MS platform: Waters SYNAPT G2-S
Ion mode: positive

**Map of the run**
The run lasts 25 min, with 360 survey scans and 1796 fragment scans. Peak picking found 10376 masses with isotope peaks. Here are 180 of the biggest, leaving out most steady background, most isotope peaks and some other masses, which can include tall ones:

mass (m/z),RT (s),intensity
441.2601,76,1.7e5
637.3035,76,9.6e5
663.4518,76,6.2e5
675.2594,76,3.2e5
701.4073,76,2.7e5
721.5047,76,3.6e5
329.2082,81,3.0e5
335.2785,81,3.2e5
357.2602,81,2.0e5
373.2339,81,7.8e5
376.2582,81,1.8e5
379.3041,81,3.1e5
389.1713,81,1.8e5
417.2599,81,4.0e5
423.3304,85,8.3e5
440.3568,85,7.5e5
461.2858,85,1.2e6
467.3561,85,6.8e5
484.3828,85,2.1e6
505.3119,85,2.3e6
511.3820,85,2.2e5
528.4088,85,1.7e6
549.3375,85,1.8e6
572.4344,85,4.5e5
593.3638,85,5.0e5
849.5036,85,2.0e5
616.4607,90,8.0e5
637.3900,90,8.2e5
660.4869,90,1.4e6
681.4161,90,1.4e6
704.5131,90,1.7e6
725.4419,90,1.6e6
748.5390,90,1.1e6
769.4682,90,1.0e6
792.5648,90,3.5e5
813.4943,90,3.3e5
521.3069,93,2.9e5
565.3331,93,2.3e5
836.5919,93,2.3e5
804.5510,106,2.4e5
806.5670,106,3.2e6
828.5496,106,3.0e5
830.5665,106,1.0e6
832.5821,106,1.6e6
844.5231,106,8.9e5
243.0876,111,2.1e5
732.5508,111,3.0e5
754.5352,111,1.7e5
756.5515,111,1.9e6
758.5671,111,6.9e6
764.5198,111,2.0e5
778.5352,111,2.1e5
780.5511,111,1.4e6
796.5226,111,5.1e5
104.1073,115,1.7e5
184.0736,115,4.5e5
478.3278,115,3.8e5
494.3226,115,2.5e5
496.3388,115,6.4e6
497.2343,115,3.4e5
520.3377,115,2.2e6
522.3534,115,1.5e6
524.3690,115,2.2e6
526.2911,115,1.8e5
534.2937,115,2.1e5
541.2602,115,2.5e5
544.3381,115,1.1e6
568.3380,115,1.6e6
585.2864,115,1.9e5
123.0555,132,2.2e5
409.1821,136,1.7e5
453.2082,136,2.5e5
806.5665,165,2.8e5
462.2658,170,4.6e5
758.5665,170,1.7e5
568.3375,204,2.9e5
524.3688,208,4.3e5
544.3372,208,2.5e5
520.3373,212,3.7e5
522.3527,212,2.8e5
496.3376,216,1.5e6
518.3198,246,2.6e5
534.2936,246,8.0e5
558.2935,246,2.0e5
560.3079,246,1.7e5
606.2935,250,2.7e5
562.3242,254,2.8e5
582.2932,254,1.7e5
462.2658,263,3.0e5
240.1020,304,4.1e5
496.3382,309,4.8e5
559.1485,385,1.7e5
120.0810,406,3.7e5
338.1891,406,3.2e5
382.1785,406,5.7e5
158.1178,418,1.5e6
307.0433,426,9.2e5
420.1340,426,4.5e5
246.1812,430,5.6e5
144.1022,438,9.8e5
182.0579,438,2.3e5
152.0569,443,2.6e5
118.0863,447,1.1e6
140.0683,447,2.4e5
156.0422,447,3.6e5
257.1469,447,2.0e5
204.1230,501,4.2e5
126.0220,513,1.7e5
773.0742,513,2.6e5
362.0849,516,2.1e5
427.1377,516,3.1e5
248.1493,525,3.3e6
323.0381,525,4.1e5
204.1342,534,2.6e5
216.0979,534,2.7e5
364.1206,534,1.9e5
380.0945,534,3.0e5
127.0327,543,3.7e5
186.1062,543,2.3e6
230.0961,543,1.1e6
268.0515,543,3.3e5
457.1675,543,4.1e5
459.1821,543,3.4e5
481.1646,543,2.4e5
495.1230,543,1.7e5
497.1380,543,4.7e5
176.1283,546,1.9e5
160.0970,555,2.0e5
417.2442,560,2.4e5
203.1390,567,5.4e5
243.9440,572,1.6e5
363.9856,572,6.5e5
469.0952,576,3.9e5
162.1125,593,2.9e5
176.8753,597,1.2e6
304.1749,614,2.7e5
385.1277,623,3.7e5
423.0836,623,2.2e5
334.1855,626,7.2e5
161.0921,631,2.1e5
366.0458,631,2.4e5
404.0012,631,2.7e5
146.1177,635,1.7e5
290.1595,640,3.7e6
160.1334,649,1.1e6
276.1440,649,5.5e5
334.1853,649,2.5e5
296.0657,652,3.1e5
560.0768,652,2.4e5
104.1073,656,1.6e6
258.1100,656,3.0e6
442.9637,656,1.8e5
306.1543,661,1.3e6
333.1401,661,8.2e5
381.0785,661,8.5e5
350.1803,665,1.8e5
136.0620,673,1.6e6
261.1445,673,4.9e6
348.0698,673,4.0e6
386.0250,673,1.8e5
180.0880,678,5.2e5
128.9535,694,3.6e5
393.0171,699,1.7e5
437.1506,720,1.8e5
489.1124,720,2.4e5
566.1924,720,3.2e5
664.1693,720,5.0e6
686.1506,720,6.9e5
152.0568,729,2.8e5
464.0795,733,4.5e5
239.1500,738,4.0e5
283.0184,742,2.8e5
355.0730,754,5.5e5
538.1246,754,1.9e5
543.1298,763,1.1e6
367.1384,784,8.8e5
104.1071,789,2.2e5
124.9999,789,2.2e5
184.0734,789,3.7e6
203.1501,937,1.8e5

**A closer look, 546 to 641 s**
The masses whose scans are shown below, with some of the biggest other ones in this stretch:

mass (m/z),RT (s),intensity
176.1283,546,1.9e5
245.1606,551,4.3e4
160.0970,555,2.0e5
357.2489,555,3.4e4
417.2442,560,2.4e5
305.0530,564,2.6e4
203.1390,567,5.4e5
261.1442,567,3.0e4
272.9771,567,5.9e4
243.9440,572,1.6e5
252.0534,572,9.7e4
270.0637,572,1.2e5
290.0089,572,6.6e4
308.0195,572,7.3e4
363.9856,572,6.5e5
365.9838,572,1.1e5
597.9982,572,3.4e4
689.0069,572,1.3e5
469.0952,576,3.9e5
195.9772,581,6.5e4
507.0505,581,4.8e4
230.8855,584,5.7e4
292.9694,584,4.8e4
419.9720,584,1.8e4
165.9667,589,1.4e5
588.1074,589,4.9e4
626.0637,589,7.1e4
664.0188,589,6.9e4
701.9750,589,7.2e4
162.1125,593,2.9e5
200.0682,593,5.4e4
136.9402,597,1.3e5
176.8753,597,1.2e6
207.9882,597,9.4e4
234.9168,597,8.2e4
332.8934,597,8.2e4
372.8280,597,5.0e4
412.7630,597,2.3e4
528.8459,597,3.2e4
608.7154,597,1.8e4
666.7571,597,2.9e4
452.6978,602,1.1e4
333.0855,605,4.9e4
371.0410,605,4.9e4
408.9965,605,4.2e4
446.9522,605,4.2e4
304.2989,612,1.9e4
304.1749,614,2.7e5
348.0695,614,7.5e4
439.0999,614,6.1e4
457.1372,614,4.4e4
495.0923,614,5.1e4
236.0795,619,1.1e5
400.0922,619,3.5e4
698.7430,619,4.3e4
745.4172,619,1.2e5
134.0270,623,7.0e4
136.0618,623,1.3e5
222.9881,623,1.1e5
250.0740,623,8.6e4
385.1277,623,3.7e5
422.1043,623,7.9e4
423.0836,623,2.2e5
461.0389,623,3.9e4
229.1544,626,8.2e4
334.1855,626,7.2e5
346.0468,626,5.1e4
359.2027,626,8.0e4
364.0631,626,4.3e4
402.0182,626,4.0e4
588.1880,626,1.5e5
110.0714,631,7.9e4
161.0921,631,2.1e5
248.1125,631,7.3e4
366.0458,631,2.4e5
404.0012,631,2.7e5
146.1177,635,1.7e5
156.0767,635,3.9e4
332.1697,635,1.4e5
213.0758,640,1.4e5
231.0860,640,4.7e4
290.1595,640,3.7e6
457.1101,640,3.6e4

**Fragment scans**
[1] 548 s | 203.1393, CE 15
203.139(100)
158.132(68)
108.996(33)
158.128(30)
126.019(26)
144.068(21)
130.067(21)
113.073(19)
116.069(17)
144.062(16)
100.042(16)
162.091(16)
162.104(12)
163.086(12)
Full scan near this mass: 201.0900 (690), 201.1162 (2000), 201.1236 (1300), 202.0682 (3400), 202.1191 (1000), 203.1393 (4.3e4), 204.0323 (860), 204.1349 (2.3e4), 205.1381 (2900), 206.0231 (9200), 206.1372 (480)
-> Unknown.

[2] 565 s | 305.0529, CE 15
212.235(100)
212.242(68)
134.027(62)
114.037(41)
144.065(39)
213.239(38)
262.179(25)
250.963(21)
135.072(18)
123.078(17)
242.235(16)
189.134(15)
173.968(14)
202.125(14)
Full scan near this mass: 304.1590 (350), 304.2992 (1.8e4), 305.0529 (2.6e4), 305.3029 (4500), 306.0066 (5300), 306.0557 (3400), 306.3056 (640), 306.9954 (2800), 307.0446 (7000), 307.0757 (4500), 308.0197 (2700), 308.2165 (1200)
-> Small ions: 144.065 C6H10NO3+.

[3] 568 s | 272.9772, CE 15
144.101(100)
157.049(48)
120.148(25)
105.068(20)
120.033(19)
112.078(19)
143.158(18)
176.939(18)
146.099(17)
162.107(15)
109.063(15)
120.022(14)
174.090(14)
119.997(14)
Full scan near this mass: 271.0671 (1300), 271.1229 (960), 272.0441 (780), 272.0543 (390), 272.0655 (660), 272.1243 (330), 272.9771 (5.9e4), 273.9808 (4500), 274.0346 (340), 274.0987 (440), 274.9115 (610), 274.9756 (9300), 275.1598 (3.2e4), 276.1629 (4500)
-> Unassigned.

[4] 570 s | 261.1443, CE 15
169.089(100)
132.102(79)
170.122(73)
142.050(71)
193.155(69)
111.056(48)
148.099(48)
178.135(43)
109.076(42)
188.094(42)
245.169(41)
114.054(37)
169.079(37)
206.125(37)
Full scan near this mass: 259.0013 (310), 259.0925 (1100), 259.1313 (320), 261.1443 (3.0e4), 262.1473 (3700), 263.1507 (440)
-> Mass differences fit C5H7NO3 to 132.102. Small ions: 142.050 C6H8NO3+, 132.102 C6H14NO2+, 109.076 C6H9N2+.

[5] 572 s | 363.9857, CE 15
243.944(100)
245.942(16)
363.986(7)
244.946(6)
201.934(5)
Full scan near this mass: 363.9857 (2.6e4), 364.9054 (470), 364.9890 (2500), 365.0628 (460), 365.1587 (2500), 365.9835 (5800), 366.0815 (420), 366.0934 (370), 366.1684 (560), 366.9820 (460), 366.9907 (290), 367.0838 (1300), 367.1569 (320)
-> Likely inorganic or metal-containing ion. (p = 0.80)

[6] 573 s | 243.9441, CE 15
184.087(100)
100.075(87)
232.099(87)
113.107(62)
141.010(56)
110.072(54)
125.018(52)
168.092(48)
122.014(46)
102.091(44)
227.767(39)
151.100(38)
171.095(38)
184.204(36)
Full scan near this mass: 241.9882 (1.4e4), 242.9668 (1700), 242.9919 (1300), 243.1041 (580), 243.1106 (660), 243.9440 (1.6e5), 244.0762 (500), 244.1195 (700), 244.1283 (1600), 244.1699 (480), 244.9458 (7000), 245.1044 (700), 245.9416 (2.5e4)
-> No confident match or formula.

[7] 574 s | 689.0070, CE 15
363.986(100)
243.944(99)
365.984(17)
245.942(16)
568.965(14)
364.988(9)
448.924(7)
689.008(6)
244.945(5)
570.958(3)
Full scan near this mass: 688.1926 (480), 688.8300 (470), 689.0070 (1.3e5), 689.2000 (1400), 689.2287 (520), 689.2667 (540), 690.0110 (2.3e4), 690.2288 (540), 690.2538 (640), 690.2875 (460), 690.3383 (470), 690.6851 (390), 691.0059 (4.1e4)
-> Likely inorganic or metal-containing ion. (p = 0.80)

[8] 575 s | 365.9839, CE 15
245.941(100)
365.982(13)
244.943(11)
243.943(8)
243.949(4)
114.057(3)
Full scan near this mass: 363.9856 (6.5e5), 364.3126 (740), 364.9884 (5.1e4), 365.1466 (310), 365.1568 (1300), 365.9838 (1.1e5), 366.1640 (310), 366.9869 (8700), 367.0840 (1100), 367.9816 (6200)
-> Likely inorganic or metal-containing ion. (p = 0.80)

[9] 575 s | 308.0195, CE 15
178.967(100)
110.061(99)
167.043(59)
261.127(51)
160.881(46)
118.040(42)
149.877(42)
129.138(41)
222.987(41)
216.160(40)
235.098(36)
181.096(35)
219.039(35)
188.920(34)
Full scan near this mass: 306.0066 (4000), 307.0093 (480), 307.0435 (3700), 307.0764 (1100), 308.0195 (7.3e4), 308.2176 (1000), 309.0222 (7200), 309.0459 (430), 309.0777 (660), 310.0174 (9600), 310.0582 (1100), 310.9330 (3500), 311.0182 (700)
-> Ion formula C8H15KNO7S+; adduct and structure open. This ion alone may not settle the call.

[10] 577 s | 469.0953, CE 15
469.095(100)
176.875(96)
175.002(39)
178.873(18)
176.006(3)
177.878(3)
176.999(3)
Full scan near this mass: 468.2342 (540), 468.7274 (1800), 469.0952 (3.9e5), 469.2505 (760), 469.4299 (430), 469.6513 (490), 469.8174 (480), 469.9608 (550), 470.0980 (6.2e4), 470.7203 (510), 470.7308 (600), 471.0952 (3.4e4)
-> Likely inorganic or metal-containing ion. (p = 0.80)

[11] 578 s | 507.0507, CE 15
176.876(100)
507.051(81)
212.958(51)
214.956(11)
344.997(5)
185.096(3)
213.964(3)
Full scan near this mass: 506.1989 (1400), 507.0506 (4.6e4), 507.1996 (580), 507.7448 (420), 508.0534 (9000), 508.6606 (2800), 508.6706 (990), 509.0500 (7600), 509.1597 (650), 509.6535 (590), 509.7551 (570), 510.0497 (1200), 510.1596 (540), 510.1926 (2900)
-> Likely inorganic or metal-containing ion. (p = 0.80)

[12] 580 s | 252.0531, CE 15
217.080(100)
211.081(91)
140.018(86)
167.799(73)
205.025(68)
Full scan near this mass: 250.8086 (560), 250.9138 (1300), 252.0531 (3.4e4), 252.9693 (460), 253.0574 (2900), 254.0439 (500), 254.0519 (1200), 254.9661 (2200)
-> Tentative composition C8H14NO6S+. This ion alone may not settle the call. Much of the strong signal is not assigned to this ion.

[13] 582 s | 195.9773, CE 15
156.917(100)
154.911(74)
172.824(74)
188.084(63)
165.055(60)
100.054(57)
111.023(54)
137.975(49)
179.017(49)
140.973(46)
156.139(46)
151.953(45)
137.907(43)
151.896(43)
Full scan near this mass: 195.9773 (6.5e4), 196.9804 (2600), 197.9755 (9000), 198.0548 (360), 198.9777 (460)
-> Unassigned.

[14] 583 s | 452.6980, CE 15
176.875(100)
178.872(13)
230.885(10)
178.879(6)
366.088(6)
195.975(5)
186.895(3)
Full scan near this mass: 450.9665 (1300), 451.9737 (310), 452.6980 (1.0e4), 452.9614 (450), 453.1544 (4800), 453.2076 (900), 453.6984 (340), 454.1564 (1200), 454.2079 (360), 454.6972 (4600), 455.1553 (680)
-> Likely inorganic or metal-containing ion. (p = 0.80)

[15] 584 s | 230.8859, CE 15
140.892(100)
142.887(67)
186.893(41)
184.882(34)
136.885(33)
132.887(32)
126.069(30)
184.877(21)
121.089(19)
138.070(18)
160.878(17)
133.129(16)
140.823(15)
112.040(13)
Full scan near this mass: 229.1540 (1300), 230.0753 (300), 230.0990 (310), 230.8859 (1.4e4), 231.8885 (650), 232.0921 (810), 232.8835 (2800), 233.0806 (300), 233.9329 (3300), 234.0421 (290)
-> Mass differences fit CH2O2 to 184.882.

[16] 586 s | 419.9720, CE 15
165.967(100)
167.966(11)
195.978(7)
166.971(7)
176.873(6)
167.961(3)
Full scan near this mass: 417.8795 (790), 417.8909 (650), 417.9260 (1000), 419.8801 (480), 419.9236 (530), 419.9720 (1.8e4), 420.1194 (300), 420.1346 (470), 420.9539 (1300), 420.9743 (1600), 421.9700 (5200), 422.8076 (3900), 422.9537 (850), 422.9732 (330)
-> Likely inorganic or metal-containing ion. (p = 0.80)

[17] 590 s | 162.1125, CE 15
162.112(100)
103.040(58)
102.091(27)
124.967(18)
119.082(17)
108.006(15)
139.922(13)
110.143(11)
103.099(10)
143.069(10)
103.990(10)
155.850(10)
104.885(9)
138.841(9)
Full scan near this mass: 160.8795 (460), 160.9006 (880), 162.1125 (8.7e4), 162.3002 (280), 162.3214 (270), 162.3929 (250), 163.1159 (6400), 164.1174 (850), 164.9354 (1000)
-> Tentative composition C7H16NO3+.

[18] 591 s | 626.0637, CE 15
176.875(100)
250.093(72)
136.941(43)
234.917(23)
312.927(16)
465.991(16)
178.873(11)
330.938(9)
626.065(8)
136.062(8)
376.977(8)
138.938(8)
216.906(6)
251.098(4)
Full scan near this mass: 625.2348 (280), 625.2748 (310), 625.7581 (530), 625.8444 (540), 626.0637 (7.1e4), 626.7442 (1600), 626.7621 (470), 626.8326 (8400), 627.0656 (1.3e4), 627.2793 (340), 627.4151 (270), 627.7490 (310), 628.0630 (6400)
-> Ion formula C17H27KN5O14P2+; adduct and structure open. This ion alone may not settle the call. Much of the strong signal is not assigned to this ion.

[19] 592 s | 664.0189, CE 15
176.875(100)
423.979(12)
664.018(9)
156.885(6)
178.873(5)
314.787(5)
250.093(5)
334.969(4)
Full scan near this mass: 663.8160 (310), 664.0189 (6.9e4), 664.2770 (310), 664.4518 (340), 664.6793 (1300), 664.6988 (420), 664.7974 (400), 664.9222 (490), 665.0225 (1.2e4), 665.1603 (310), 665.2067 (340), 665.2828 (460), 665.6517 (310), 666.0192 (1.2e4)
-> Likely inorganic or metal-containing ion. (p = 0.80)

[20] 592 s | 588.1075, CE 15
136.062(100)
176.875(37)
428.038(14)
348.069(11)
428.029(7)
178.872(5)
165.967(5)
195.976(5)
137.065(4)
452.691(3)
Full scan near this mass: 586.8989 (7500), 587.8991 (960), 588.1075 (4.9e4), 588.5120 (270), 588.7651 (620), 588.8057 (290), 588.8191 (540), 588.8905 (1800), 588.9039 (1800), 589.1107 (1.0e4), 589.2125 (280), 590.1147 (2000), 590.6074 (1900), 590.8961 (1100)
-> C17H28N5O14P2+; most likely C17H27N5O14P2 as [M+H]+. No structure assigned. (p = 0.95). Likely class: Purine nucleotides.
Ranked candidates for C17H27N5O14P2 [M+H]+: CCOC1OC(COP(=O)(O)OP(=O)(O)OCC2OC(n3cnc4c(N)ncnc43)C(O)C2O)C(O)C1O (19%) | CCC1OC(OP(=O)(O)OP(=O)(O)OCC2OC(n3cnc4c(N)ncnc43)C(O)C2O)C(O)C(O)C1O (in silico) (6%) | none of these (75%)
Peak assignments: 136.062 = C5H6N5+

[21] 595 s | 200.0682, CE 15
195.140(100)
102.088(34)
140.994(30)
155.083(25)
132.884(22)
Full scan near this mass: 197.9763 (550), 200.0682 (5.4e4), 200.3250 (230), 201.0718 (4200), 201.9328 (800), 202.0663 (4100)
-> Ion formula C7H15KNO3+; adduct and structure open. This ion alone may not settle the call. Much of the strong signal is not assigned to this ion.

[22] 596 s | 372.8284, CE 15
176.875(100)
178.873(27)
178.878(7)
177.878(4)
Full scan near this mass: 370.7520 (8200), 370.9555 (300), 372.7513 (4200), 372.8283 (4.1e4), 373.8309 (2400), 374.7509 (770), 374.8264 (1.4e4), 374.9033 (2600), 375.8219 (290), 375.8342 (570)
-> Likely inorganic or metal-containing ion. (p = 0.80)

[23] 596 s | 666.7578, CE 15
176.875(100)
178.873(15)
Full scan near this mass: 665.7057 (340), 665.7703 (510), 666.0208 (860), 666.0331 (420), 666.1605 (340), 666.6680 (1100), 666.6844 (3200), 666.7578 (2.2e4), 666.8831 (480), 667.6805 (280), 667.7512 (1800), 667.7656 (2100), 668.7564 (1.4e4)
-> Likely inorganic or metal-containing ion. (p = 0.80)

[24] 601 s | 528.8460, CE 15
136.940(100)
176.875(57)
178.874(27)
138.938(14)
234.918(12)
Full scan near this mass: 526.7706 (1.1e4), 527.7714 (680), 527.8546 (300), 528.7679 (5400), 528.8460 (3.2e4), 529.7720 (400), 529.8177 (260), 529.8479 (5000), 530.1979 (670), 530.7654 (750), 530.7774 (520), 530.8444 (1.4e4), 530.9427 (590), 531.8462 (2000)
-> Likely inorganic or metal-containing ion. (p = 0.80)

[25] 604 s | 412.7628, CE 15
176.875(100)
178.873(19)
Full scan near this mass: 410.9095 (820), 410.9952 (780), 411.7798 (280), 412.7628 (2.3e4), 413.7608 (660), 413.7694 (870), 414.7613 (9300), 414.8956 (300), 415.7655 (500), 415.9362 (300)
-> Likely inorganic or metal-containing ion. A better scan would help confirm this. (p = 0.78)

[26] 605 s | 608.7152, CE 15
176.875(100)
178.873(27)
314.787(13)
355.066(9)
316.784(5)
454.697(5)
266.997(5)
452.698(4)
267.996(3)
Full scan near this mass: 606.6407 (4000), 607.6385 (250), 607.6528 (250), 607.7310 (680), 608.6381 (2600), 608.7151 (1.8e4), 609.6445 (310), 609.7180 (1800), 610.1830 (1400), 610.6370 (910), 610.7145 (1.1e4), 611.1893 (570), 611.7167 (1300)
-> Likely inorganic or metal-containing ion. (p = 0.80)

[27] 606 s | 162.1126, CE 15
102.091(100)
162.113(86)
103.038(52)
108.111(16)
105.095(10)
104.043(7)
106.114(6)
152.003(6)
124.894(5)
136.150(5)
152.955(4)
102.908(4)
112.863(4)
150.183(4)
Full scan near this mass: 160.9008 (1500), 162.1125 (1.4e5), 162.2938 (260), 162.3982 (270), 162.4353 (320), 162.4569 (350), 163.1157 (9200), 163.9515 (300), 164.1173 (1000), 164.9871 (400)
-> Tentative composition C7H16NO3+. (p = 0.76).
Peak assignments: 162.113 = C7H16NO3+ (precursor) | 103.038 = C4H7O3+ | 102.091 = C5H12NO+

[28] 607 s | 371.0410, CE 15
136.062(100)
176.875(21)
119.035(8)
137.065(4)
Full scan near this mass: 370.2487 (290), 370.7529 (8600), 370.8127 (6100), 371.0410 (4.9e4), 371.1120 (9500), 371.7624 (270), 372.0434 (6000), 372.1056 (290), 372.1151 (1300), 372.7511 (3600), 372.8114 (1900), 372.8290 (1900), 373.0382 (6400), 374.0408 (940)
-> Small ions: 136.062 C5H6N5+, 119.035 C5H3N4+.

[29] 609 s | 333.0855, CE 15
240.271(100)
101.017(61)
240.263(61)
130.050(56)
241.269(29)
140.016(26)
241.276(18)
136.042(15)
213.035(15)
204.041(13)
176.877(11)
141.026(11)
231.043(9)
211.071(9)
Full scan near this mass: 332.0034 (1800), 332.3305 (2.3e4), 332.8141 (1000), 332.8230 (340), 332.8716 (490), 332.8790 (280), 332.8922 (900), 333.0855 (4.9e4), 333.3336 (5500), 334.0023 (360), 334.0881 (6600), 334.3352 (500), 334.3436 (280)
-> Small ions: 130.050 C5H8NO3+.

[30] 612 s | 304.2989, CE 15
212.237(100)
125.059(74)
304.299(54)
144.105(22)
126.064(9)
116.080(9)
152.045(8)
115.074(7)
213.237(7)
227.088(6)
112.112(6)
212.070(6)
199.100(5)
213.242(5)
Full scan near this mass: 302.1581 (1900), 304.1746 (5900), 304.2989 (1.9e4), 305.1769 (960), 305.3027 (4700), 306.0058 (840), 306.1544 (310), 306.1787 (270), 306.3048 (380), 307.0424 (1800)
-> [M]+ of C21H38N; a weak lead is Benzododecinium, CCCCCCCCCCCC[N+](C)(C)Cc1ccccc1 or something close to it. (p = 0.58). Likely class: Benzene and substituted derivatives.
Peak assignments: 304.299 = C21H38N+ (precursor) | 212.237 = C14H30N+ | 112.112 = C7H14N+

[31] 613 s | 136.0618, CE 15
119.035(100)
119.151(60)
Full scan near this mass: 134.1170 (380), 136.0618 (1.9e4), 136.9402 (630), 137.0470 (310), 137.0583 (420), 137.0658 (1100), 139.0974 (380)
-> Ion formula C5H6N5+; adduct and structure open. A better scan would help confirm this. (p = 0.94).
Peak assignments: 119.035 = C5H3N4+

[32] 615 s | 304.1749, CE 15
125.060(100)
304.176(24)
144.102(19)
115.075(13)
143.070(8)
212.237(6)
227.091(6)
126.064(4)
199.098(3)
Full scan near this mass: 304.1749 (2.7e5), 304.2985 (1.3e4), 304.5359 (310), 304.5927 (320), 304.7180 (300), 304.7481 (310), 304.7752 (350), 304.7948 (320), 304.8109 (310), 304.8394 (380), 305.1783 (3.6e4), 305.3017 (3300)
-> Probably CAR 7:1;O2, C14H25NO6, as [M+H]+. (p = 0.77).
Peak assignments: 304.176 = C14H26NO6+ (precursor) | 227.091 = C11H15O5+ | 144.102 = C7H14NO2+ | 143.070 = C7H11O3+ | 125.060 = C7H9O2+ | 115.075 = C6H11O2+

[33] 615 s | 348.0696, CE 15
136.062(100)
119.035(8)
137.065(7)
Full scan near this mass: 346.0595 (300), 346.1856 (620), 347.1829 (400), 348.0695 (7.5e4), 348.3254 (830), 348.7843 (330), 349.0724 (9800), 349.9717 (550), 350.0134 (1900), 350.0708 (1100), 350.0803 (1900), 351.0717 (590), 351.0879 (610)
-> [M+H]+ of C10H14N5O7P; probably adenosine 5'-monophosphate, Nc1ncnc2c1ncn2C1OC(COP(=O)(O)O)C(O)C1O or a near isomer. (p = 0.84).
Ranked candidates for C10H14N5O7P [M+H]+: adenosine 5'-monophosphate, Nc1ncnc2c1ncn2C1OC(COP(=O)(O)O)C(O)C1O (30%) | 3'-AMP, Nc1ncnc2c1ncn2C1OC(CO)C(OP(=O)(O)O)C1O (5%) | 2'-Adenylic acid, Nc1ncnc2c1ncn2C1OC(CO)C(O)C1OP(=O)(O)O (4%) | none of these (61%)
Peak assignments: 136.062 = C5H6N5+ | 119.035 = C5H3N4+

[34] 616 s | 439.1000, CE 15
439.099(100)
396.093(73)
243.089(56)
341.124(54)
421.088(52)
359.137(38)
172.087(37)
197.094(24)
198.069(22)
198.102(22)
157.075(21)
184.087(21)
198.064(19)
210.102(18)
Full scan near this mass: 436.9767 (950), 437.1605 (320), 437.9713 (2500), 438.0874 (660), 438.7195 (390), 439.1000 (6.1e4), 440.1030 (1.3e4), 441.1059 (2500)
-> C17H20N4O8P+; most likely C17H19N4O8P as [M+H]+. No structure assigned. (p = 0.93).
Peak assignments: 439.099 = C17H20N4O8P+ (precursor) | 359.137 = C17H19N4O5+ | 341.124 = C17H17N4O4+ | 243.089 = C10H16N2O3P+ | 198.064 = C4H13N3O4P+ | 184.087 = C11H10N3+ | 172.087 = C10H10N3+ | 157.075 = C10H9N2+

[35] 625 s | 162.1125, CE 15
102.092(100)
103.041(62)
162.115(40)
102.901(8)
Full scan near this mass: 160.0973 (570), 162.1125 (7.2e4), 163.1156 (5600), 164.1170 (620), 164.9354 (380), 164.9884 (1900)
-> Ion formula C7H16NO3+; adduct and structure open. A better scan would help confirm this. (p = 0.98).
Peak assignments: 102.092 = C5H12NO+

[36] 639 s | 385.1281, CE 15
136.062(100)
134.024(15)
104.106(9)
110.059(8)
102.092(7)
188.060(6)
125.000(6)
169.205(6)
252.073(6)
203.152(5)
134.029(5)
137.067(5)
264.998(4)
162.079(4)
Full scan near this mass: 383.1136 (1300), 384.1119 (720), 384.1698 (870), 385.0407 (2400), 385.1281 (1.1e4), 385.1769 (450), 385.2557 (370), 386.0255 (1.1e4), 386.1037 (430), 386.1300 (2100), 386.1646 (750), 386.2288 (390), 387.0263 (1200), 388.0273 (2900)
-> Tentatively S-adenosylhomocysteine, Nc1ncnc2c1ncn2C1OC(CSCCC(N)C(=O)O)C(O)C1O (C14H20N6O5S, [M+H]+). (p = 0.58). Likely class: 5'-deoxyribonucleosides.
Ranked candidates for C14H20N6O5S [M+H]+: S-adenosylhomocysteine, Nc1ncnc2c1ncn2C1OC(CSCCC(N)C(=O)O)C(O)C1O (58%) | none of these (42%)
Peak assignments: 252.073 = C9H10N5O4+ | 188.060 = C5H10N5OS+ | 136.062 = C5H6N5+ | 134.024 = C7H4NO2+ | 104.106 = C5H14NO+ | 102.092 = C5H12NO+

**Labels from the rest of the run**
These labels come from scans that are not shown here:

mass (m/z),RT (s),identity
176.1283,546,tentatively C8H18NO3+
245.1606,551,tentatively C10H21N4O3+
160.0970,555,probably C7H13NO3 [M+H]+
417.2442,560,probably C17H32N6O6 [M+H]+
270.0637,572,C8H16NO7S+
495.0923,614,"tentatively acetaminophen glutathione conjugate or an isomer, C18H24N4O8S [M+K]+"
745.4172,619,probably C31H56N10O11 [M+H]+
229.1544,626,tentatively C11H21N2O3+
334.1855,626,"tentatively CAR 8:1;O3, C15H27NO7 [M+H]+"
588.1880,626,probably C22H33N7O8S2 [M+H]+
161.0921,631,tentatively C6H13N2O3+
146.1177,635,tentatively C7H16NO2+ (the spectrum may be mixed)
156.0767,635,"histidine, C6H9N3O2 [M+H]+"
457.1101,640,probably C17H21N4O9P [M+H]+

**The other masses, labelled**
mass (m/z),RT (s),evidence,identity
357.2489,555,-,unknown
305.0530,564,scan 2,unknown
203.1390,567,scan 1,unknown
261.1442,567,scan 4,unknown
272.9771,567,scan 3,unknown
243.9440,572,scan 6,unknown
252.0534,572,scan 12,tentatively C8H14NO6S+ (the spectrum may be mixed)
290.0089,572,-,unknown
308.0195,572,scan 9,probably C8H15KNO7S+
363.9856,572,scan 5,probably an inorganic or metal-containing ion
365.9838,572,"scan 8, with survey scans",probably an isotope peak of 363.9856
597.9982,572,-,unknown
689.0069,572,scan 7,probably an inorganic or metal-containing ion
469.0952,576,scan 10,probably an inorganic or metal-containing ion
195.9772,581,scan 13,unknown
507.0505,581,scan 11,probably an inorganic or metal-containing ion
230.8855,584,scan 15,unknown
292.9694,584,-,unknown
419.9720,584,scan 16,probably an inorganic or metal-containing ion
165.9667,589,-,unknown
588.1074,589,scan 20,probably C17H27N5O14P2 [M+H]+
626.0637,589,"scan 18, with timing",probably [M+K]+ of the molecule that gives 588.1074 (C17H27N5O14P2)
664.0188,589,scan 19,probably an inorganic or metal-containing ion
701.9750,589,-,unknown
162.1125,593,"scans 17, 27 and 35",tentatively C7H16NO3+
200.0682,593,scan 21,probably C7H15KNO3+ (the spectrum may be mixed)
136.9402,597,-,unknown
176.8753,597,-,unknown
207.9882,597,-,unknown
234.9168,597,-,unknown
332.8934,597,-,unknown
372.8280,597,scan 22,probably an inorganic or metal-containing ion
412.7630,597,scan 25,probably an inorganic or metal-containing ion
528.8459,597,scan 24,probably an inorganic or metal-containing ion
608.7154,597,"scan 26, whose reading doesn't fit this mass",unknown
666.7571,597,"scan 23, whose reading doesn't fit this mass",unknown
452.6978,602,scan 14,probably an inorganic or metal-containing ion
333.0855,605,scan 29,unknown
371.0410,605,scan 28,unknown
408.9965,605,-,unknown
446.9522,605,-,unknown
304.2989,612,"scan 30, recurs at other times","tentatively Benzododecinium or an isomer, C21H38N [M]+, usually a lab contaminant (perhaps background, or a peak's tail)"
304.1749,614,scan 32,"likely CAR 7:1;O2, C14H25NO6 [M+H]+"
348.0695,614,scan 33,"likely adenosine 5'-monophosphate or an isomer, C10H14N5O7P [M+H]+"
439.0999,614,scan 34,probably C17H19N4O8P [M+H]+
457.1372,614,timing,probably [M+H]+ of the molecule that gives 495.0923 (tentatively acetaminophen glutathione conjugate or an isomer)
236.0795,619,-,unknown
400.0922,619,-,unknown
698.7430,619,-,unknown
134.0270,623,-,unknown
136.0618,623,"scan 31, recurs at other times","probably C5H6N5+ (perhaps background, or a peak's tail)"
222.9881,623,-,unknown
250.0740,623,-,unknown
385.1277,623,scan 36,"tentatively S-adenosylhomocysteine, C14H20N6O5S [M+H]+"
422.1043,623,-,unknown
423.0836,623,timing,probably [M+K]+ of the molecule that gives 385.1277 (tentatively S-adenosylhomocysteine)
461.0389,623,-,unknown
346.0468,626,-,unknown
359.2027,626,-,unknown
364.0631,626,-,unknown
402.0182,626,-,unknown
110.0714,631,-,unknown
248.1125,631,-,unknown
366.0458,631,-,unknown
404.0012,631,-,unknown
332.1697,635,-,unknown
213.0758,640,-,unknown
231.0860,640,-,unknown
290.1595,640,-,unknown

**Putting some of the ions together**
- At 589 s, 2 masses probably come from one molecule, C17H27N5O14P2: 588.1074 [M+H]+ and 626.0637 [M+K]+.
- At 614 s, 2 masses probably come from one molecule, tentatively acetaminophen glutathione conjugate or an isomer (C18H24N4O8S): 495.0923 [M+K]+ and 457.1372 [M+H]+.
- At 623 s, 2 masses probably come from one molecule, tentatively S-adenosylhomocysteine (C14H20N6O5S): 385.1277 [M+H]+ and 423.0836 [M+K]+.